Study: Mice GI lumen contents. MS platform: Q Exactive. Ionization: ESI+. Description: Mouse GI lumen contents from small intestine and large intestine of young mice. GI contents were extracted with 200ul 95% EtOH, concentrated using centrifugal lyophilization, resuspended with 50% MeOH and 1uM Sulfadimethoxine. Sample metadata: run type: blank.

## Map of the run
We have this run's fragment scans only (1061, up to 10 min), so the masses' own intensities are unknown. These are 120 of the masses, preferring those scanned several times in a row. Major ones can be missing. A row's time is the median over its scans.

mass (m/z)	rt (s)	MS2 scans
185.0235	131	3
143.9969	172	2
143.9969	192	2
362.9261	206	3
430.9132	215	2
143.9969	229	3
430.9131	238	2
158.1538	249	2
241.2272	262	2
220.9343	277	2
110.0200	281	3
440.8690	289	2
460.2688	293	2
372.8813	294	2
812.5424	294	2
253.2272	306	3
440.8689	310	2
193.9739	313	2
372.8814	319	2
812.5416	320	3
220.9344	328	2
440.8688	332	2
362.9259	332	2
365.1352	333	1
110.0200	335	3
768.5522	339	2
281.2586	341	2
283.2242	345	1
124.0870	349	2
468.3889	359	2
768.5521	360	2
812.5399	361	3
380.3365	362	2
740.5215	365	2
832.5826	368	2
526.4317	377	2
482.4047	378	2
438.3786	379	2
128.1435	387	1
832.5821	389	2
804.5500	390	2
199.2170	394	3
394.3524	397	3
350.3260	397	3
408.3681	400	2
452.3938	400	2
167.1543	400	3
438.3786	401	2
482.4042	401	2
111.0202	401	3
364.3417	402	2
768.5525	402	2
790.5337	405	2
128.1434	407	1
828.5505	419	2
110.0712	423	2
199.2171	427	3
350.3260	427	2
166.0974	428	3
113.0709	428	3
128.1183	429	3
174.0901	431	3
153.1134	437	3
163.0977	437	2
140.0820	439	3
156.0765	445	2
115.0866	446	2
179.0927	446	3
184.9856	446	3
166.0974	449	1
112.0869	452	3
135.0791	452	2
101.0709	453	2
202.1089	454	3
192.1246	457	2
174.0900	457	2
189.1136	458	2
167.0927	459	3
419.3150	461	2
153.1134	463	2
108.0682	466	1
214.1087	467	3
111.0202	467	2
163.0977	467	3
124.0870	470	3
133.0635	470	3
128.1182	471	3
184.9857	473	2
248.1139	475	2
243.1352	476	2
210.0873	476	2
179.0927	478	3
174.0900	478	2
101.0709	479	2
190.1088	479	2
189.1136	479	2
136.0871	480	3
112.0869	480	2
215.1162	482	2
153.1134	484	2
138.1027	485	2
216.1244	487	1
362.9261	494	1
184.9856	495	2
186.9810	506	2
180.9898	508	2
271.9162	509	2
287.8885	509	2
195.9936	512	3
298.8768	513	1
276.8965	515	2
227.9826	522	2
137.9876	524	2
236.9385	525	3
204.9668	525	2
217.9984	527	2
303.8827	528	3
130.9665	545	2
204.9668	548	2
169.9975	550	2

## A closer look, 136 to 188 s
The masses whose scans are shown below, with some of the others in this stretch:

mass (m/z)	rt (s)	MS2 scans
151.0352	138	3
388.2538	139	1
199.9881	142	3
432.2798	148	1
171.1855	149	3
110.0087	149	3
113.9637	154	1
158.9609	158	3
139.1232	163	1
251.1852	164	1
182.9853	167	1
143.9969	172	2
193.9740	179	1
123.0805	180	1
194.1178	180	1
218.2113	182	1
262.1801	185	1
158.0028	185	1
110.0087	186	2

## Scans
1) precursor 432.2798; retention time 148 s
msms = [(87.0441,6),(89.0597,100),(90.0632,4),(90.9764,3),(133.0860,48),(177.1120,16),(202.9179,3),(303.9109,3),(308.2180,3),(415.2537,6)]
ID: Fragments: 177.1120 C8H17O4+, 133.0860 C6H13O3+, 89.0597 C4H9O2+. Likely Nonaethylene glycol, OCCOCCOCCOCCOCCOCCOCCOCCOCCO (C18H38O10, [M+NH4]+). Likely class: Organooxygen compounds.
Ranked candidates for C18H38O10 [M+NH4]+:
86% Nonaethylene glycol, OCCOCCOCCOCCOCCOCCOCCOCCOCCO
14% something else

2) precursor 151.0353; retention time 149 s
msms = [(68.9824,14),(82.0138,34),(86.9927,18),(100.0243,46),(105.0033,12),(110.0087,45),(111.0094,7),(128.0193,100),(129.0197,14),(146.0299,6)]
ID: Probably not a sample metabolite as such: magnesium adduct ion, MgC5H7N2O2+.

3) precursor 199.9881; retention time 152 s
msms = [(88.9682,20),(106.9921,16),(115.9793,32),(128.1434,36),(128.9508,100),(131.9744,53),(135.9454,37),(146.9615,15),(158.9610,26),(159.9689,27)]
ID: Likely inorganic or metal-containing ion.

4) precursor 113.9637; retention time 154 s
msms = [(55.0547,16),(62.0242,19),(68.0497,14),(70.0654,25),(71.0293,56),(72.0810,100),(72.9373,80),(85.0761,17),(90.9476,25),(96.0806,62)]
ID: Probably not a sample metabolite as such: iron adduct ion, FeC2H4NO+. A better scan would help confirm this.

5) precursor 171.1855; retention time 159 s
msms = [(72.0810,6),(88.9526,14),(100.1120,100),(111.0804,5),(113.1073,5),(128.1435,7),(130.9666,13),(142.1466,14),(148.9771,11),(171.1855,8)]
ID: Assigned product ions: 128.1435 C8H18N+, 113.1073 C6H13N2+, 100.1120 C6H14N+, 72.0810 C4H10N+. Likely formula C10H22N2 ([M+H]+, ion C10H23N2+).
Ranked candidates for C10H22N2 [M+H]+:
17% N,N,N',N'-tetraethylethene-1,2-diamine, CCN(C=CN(CC)CC)CC
83% something else

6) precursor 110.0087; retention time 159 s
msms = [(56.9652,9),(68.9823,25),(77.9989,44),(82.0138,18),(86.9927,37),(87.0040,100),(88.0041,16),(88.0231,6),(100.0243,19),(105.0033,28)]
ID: Probably not a sample metabolite as such: magnesium adduct ion, MgC3H4NO2+.

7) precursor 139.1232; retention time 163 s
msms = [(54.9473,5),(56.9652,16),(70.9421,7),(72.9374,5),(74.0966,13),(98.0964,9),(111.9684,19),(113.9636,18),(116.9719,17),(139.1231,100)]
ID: Best ion formula, uncertain: C8H15N2+. This spectrum alone may not be enough to confirm it.

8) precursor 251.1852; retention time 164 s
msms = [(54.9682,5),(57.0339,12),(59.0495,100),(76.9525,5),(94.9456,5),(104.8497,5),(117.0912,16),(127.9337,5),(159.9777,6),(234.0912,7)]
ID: Assigned ions: 117.0912 C6H13O2+, 59.0495 C3H7O+, 57.0339 C3H5O+. [M+H]+ of C12H26O5; best candidate, uncertain: Tetrapropylene glycol, CC(O)COC(C)COC(C)COC(C)CO. Likely class: Organooxygen compounds.
Ranked candidates for C12H26O5 [M+H]+:
51% Tetrapropylene glycol, CC(O)COC(C)COC(C)COC(C)CO
7% CC(O)COCC(C)OC(C)COCC(C)O
6% 1-[2-[2-(2-hydroxypropoxy)propoxy]propoxy]propan-2-ol, CC(O)COCC(C)OCC(C)OCC(C)O
4% 3-[3-[3-(3-hydroxypropoxy)propoxy]propoxy]propan-1-ol, OCCCOCCCOCCCOCCCO
32% something else

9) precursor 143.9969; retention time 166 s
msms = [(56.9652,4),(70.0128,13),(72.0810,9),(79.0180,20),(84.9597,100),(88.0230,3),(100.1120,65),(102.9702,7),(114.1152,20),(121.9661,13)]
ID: Likely inorganic or metal-containing ion. A better scan would help confirm this.

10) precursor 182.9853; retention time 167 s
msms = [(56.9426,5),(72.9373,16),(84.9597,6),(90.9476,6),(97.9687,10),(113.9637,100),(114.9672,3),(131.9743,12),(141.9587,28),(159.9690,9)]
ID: Likely inorganic or metal-containing ion.

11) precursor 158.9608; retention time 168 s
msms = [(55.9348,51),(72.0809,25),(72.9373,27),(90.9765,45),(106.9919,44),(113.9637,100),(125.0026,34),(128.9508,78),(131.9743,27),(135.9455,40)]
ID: Likely inorganic or metal-containing ion.

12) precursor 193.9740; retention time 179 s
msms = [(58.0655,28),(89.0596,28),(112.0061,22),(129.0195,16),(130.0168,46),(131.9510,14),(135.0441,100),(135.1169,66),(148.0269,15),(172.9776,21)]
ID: No confident match or formula.

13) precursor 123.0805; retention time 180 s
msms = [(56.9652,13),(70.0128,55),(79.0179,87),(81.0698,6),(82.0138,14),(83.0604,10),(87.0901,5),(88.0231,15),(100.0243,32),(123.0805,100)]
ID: Peaks explained: 81.0698 C6H9+, 79.0179 C5H3O+. Likely formula C8H10O ([M+H]+, ion C8H11O+).

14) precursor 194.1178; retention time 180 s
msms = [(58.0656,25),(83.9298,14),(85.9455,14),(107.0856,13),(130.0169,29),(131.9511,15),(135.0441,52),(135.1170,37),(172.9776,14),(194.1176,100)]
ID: Precursor loses C3H9N to 135.0441. Fragments: 135.1170 C10H15+, 135.0441 C8H7O2+, 107.0856 C8H11+, 58.0656 C3H8N+. Best ion formula, uncertain: C11H16NO2+.

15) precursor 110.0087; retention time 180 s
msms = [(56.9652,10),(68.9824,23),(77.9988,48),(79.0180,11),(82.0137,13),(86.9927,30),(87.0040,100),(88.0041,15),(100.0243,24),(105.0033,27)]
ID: Probably not a sample metabolite as such: magnesium adduct ion, MgC3H4NO2+.

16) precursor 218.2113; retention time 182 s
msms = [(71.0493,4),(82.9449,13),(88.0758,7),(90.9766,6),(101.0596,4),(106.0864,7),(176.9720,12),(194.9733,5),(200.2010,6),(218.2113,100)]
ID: Precursor loses H2O to 200.2010. Peaks explained: 200.2010 C12H26NO+, 101.0596 C5H9O2+. The ion is C12H28NO2+.

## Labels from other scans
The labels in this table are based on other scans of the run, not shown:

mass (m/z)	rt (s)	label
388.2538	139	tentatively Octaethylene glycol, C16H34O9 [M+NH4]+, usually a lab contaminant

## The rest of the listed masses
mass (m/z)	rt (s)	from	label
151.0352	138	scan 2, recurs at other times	probably a magnesium adduct ion (perhaps background, or a peak's tail)
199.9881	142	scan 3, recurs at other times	probably an inorganic or metal-containing ion (perhaps background, or a peak's tail)
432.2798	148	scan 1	likely Nonaethylene glycol, C18H38O10 [M+NH4]+, usually a lab contaminant
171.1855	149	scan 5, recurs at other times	probably C10H22N2 [M+H]+ (perhaps background, or a peak's tail)
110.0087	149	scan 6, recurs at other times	probably a magnesium adduct ion (perhaps background, or a peak's tail)
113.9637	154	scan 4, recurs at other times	probably an iron adduct ion (perhaps background, or a peak's tail)
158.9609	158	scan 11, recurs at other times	probably an inorganic or metal-containing ion (perhaps background, or a peak's tail)
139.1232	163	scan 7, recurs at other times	tentatively C8H15N2+ (perhaps background, or a peak's tail)
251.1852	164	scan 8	tentatively Tetrapropylene glycol, C12H26O5 [M+H]+, usually a lab contaminant
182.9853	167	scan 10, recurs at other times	probably an inorganic or metal-containing ion (perhaps background, or a peak's tail)
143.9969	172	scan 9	probably an inorganic or metal-containing ion
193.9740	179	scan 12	unknown
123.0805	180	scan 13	probably C8H10O [M+H]+
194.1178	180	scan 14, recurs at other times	tentatively C11H16NO2+ (perhaps background, or a peak's tail)
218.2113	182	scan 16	probably C12H28NO2+
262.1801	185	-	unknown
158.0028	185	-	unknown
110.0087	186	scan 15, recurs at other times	probably a magnesium adduct ion (perhaps background, or a peak's tail)